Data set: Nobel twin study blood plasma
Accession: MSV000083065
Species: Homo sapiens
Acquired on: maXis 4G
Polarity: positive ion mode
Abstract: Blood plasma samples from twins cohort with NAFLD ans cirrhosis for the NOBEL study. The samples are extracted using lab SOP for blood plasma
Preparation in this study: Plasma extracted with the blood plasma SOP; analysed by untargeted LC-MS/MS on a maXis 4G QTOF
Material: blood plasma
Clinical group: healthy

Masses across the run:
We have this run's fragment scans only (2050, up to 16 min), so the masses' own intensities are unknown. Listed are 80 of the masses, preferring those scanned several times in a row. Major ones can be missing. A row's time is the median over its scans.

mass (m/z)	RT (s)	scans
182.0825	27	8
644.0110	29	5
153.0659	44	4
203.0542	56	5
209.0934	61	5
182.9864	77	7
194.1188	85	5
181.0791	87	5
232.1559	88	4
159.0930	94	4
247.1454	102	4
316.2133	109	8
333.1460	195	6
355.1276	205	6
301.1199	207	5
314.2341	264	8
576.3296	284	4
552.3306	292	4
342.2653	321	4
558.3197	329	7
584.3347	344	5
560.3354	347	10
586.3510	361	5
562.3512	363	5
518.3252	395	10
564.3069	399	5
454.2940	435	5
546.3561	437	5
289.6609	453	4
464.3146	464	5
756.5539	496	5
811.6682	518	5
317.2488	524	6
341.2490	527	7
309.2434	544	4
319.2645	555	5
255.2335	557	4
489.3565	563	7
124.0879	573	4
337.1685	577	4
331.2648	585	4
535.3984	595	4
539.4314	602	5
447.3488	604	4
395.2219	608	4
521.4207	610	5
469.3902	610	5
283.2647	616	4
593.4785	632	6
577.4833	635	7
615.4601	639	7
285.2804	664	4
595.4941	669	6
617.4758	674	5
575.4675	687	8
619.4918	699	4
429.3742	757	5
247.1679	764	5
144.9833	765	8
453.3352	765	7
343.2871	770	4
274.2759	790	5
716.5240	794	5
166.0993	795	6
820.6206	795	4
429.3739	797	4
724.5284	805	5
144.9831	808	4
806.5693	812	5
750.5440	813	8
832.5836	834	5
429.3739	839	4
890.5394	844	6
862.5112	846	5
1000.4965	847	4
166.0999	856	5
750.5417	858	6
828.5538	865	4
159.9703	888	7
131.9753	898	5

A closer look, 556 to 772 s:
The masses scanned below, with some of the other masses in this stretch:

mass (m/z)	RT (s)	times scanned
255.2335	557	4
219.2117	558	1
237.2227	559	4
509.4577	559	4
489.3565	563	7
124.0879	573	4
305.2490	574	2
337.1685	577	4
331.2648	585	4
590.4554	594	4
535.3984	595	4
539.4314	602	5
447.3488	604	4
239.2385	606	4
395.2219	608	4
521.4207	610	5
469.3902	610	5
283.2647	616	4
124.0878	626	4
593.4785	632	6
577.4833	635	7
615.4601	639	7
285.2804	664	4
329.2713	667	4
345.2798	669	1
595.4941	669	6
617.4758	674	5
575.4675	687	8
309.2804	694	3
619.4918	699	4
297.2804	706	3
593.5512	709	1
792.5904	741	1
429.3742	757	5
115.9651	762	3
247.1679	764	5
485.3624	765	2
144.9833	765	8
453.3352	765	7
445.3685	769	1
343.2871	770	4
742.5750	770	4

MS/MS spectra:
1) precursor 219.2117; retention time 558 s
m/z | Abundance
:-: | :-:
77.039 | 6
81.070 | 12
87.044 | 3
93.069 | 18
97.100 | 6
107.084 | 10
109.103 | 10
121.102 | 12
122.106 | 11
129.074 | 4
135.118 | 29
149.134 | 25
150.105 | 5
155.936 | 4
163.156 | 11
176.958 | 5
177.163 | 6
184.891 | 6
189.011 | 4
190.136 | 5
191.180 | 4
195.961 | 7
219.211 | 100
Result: The ion is C16H27+.
Annotated peaks: m/z 77.039 C6H5+ | m/z 81.070 C6H9+ | m/z 93.069 C7H9+ | m/z 109.103 C8H13+ | m/z 121.102 C9H13+ | m/z 135.118 C10H15+ | m/z 149.134 C11H17+ | m/z 177.163 C13H21+ | m/z 191.180 C14H23+ | m/z 219.211 precursor

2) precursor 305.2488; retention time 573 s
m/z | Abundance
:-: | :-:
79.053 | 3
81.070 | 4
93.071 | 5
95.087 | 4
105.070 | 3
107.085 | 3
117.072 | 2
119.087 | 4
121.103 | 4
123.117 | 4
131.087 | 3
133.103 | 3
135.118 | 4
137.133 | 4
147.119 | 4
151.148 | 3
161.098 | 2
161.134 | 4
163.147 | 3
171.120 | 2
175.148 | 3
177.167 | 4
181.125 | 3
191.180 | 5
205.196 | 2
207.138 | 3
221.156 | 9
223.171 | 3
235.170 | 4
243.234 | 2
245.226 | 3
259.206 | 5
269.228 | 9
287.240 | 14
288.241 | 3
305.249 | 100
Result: Lipid FA 20:4 (C20H32O2, [M+H]+), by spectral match.
Annotated peaks: m/z 81.070 C6H9+ | m/z 93.071 C7H9+ | m/z 95.087 C7H11+ | m/z 105.070 C8H9+ | m/z 107.085 C8H11+ | m/z 119.087 C9H11+ | m/z 121.103 C9H13+ | m/z 123.117 C9H15+ | m/z 131.087 C10H11+ | m/z 135.118 C10H15+ | m/z 137.133 C10H17+ | m/z 147.119 C11H15+ | m/z 151.148 C11H19+ | m/z 161.134 C12H17+ | m/z 175.148 C13H19+ | m/z 181.125 C11H17O2+ | m/z 191.180 C14H23+ | m/z 205.196 C15H25+ | m/z 207.138 C13H19O2+ | m/z 221.156 C14H21O2+ | m/z 223.171 C14H23O2+ | m/z 235.170 C15H23O2+ | m/z 245.226 C18H29+ | m/z 259.206 C18H27O+ | m/z 269.228 C20H29+ | m/z 287.240 C20H31O+ | m/z 305.249 precursor

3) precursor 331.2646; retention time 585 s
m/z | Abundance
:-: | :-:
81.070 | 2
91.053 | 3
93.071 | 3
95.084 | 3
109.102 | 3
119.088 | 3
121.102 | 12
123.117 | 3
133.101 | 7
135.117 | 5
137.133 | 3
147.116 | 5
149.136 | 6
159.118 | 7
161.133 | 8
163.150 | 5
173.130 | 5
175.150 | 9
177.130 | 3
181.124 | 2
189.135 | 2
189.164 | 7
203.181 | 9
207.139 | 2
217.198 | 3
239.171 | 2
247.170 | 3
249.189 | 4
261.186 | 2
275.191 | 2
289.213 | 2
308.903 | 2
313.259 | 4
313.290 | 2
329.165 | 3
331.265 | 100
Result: The ion is C22H35O2+.
Annotated peaks: m/z 81.070 C6H9+ | m/z 93.071 C7H9+ | m/z 109.102 C8H13+ | m/z 121.102 C9H13+ | m/z 123.117 C9H15+ | m/z 133.101 C10H13+ | m/z 135.117 C10H15+ | m/z 137.133 C10H17+ | m/z 147.116 C11H15+ | m/z 159.118 C12H15+ | m/z 161.133 C12H17+ | m/z 175.150 C13H19+ | m/z 181.124 C11H17O2+ | m/z 189.164 C14H21+ | m/z 203.181 C15H23+ | m/z 207.139 C13H19O2+ | m/z 217.198 C16H25+ | m/z 247.170 C16H23O2+ | m/z 261.186 C17H25O2+ | m/z 331.265 precursor

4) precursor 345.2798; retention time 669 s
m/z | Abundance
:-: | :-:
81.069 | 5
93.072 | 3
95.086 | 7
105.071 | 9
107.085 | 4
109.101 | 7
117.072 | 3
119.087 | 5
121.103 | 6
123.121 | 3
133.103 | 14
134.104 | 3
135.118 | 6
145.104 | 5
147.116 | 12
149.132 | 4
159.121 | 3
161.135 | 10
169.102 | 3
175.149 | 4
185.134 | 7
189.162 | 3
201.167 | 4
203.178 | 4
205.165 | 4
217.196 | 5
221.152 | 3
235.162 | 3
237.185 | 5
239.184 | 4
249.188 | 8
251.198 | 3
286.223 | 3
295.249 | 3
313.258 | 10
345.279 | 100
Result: The ion is C23H37O2+.
Annotated peaks: m/z 81.069 C6H9+ | m/z 95.086 C7H11+ | m/z 105.071 C8H9+ | m/z 107.085 C8H11+ | m/z 109.101 C8H13+ | m/z 119.087 C9H11+ | m/z 121.103 C9H13+ | m/z 133.103 C10H13+ | m/z 135.118 C10H15+ | m/z 149.132 C11H17+ | m/z 169.102 C13H13+ | m/z 175.149 C13H19+ | m/z 185.134 C14H17+ | m/z 217.196 C16H25+ | m/z 237.185 C15H25O2+ | m/z 249.188 C16H25O2+ | m/z 345.279 precursor

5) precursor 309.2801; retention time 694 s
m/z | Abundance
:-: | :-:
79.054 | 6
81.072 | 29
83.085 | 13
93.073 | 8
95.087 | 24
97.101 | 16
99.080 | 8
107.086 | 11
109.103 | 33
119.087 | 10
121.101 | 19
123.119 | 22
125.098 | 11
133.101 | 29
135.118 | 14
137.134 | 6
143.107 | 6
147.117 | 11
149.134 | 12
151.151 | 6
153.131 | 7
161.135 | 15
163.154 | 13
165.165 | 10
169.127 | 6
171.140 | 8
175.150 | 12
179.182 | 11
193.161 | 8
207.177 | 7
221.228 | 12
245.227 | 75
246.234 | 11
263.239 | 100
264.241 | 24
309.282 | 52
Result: Ion C20H37O2+, likely [M+H]+ of C20H36O2; structure open. Class: Fatty Acyls.
Annotated peaks: m/z 79.054 C6H7+ | m/z 81.072 C6H9+ | m/z 83.085 C6H11+ | m/z 95.087 C7H11+ | m/z 97.101 C7H13+ | m/z 99.080 C6H11O+ | m/z 107.086 C8H11+ | m/z 109.103 C8H13+ | m/z 119.087 C9H11+ | m/z 121.101 C9H13+ | m/z 123.119 C9H15+ | m/z 125.098 C8H13O+ | m/z 133.101 C10H13+ | m/z 135.118 C10H15+ | m/z 137.134 C10H17+ | m/z 143.107 C8H15O2+ | m/z 147.117 C11H15+ | m/z 149.134 C11H17+ | m/z 165.165 C12H21+ | m/z 171.140 C10H19O2+ | m/z 193.161 C13H21O+ | m/z 221.228 C16H29+ | m/z 245.227 C18H29+ | m/z 263.239 C18H31O+ | m/z 309.282 precursor

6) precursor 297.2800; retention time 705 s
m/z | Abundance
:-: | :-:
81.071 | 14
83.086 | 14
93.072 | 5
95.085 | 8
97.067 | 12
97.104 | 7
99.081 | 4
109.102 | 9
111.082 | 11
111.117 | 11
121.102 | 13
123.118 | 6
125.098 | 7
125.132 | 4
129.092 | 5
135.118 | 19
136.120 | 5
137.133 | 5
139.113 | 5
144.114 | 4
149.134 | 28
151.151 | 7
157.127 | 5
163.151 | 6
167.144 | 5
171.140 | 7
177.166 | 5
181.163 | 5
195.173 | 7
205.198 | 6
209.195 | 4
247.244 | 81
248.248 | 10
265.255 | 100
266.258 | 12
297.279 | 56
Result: The ion is C19H37O2+.
Annotated peaks: m/z 81.071 C6H9+ | m/z 83.086 C6H11+ | m/z 93.072 C7H9+ | m/z 95.085 C7H11+ | m/z 99.081 C6H11O+ | m/z 109.102 C8H13+ | m/z 111.082 C7H11O+ | m/z 111.117 C8H15+ | m/z 121.102 C9H13+ | m/z 123.118 C9H15+ | m/z 125.098 C8H13O+ | m/z 129.092 C7H13O2+ | m/z 135.118 C10H15+ | m/z 137.133 C10H17+ | m/z 139.113 C9H15O+ | m/z 149.134 C11H17+ | m/z 167.144 C11H19O+ | m/z 171.140 C10H19O2+ | m/z 247.244 C18H31+ | m/z 265.255 C18H33O+ | m/z 297.279 precursor

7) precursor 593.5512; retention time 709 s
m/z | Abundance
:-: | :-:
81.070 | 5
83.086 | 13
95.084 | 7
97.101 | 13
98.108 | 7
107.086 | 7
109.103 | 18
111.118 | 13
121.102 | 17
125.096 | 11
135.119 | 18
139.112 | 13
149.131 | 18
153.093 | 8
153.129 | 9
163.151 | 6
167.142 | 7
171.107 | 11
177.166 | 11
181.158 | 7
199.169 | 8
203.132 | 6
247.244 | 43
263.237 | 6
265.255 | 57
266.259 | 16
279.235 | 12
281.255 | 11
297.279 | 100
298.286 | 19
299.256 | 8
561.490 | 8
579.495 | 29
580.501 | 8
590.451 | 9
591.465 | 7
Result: The ion is C38H73O4+. Class: Fatty Acyls.
Annotated peaks: m/z 81.070 C6H9+ | m/z 83.086 C6H11+ | m/z 97.101 C7H13+ | m/z 107.086 C8H11+ | m/z 109.103 C8H13+ | m/z 111.118 C8H15+ | m/z 121.102 C9H13+ | m/z 125.096 C8H13O+ | m/z 135.119 C10H15+ | m/z 139.112 C9H15O+ | m/z 153.093 C9H13O2+ | m/z 153.129 C10H17O+ | m/z 177.166 C13H21+ | m/z 181.158 C12H21O+ | m/z 199.169 C12H23O2+ | m/z 247.244 C18H31+ | m/z 263.237 C18H31O+ | m/z 265.255 C18H33O+ | m/z 279.235 C18H31O2+ | m/z 297.279 C19H37O2+

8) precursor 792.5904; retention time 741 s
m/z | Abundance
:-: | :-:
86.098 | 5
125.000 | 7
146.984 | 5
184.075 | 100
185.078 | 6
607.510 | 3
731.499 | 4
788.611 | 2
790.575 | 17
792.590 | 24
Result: Lipid PC O-38:6 (C46H82NO7P, [M+H]+); chains and positions are not fixed.
Annotated peaks: m/z 86.098 C5H12N+ | m/z 125.000 C2H6O4P+ | m/z 184.075 C5H15NO4P+ | m/z 792.590 precursor

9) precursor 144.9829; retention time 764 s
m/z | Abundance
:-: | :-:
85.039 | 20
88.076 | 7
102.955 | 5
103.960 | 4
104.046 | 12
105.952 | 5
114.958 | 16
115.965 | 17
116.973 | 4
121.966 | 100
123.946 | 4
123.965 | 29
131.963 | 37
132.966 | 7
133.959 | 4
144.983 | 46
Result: Reads as inorganic or metal-containing ion.

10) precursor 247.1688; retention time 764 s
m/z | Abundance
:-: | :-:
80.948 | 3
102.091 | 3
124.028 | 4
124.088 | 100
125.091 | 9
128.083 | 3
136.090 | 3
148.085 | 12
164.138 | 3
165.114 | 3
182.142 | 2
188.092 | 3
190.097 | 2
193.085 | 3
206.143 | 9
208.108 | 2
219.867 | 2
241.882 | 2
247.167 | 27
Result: The ion is C12H19N6+. A better scan would help confirm this.
Annotated peaks: m/z 124.088 C6H10N3+ | m/z 206.143 C10H16N5+ | m/z 247.167 precursor

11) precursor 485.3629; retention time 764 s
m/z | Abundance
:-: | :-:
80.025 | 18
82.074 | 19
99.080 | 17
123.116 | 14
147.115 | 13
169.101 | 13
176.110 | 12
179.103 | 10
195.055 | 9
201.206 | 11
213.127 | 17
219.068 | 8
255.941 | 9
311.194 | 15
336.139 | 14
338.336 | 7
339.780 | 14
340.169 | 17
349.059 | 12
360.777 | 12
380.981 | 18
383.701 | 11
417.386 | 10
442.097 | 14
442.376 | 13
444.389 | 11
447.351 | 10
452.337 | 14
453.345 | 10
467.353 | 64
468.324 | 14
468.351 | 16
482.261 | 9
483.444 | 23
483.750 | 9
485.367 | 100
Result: Ion formula probably C31H49O4+.

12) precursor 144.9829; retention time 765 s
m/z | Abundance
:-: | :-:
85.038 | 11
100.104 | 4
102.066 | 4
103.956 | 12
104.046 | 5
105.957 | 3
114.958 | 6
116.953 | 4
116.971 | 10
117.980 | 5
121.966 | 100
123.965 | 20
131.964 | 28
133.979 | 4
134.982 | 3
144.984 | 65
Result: Reads as inorganic or metal-containing ion.

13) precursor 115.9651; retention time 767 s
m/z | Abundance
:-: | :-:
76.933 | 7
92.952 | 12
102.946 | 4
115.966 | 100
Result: Reads as inorganic or metal-containing ion. A better scan would help confirm this.

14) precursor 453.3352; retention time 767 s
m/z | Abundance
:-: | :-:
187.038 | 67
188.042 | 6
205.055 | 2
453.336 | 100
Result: Ion formula probably C28H46NaO3+.
Annotated peaks: m/z 187.038 C9H8NaO3+ | m/z 453.336 precursor
Ranked candidates for C28H46O3 [M+Na]+: Cc1c(O)cc2c(c1C=O)OC(C)(CCCC(C)CCCC(C)CCCC(C)C)CC2: 0.11 | Cc1cc(O)c(C=O)c2c1OC(C)(CCCC(C)CCCC(C)CCCC(C)C)CC2: 0.10 | CC(=O)c1c(O)ccc2c1OC(C)(CCCC(C)CCCC(C)CCCC(C)C)CC2: 0.06 | CC(=O)c1cc2c(cc1O)OC(C)(CCCC(C)CCCC(C)CCCC(C)C)CC2: 0.04 | something else: 0.69

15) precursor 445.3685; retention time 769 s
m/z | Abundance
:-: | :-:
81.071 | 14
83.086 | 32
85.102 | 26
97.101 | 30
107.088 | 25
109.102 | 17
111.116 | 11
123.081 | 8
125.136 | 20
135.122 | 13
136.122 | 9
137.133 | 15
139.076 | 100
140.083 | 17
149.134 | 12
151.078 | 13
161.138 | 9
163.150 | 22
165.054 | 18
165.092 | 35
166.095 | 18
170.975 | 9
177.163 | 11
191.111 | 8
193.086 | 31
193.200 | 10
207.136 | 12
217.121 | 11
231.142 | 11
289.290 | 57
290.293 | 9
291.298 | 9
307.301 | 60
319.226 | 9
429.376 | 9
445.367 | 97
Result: The ion is C29H49O3+. A better scan would help confirm this.
Annotated peaks: m/z 81.071 C6H9+ | m/z 83.086 C6H11+ | m/z 85.102 C6H13+ | m/z 97.101 C7H13+ | m/z 109.102 C8H13+ | m/z 111.116 C8H15+ | m/z 123.081 C8H11O+ | m/z 137.133 C10H17+ | m/z 139.076 C8H11O2+ | m/z 149.134 C11H17+ | m/z 163.150 C12H19+ | m/z 165.092 C10H13O2+ | m/z 193.086 C11H13O3+ | m/z 289.290 C21H37+ | m/z 307.301 C21H39O+ | m/z 445.367 precursor

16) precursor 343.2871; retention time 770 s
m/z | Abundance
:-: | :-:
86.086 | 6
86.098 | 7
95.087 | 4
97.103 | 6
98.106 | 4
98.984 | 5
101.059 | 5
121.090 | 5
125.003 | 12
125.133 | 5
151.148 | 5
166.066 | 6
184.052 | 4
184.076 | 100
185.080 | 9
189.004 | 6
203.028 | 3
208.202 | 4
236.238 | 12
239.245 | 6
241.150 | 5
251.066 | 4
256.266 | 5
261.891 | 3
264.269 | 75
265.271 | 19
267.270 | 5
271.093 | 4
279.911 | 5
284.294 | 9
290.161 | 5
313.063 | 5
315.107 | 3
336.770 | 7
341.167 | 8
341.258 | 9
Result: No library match. Formula: undetermined. Small ions: 125.133 C9H17+, 97.103 C7H13+.

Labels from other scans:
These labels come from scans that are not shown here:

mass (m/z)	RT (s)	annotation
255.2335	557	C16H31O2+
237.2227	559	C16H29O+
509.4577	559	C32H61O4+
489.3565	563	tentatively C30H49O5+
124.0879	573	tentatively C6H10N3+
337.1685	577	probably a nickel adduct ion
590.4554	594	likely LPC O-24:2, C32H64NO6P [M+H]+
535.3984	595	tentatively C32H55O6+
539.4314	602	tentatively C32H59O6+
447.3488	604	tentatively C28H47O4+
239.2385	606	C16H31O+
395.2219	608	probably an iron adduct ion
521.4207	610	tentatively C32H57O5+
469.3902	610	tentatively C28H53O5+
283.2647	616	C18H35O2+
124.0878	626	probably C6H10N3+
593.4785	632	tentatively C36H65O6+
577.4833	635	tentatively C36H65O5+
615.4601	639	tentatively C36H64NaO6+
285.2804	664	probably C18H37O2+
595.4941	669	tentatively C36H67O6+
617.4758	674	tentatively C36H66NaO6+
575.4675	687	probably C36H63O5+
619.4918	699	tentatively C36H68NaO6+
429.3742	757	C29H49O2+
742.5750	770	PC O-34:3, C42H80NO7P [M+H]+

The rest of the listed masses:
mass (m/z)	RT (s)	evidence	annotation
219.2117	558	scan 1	C16H27+
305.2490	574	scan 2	putatively FA 20:4, C20H32O2 [M+H]+
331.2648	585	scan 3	C22H35O2+
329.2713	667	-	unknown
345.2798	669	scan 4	C23H37O2+
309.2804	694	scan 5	probably C20H36O2 [M+H]+
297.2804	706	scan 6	C19H37O2+
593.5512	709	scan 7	C38H73O4+
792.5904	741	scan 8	PC O-38:6, C46H82NO7P [M+H]+
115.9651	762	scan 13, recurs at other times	probably an inorganic or metal-containing ion (perhaps background, or a peak's tail)
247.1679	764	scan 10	probably C12H19N6+
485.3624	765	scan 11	tentatively C31H49O4+
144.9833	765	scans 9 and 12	probably an inorganic or metal-containing ion
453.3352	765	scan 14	tentatively C28H46NaO3+
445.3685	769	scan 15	probably C29H49O3+
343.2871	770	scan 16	unknown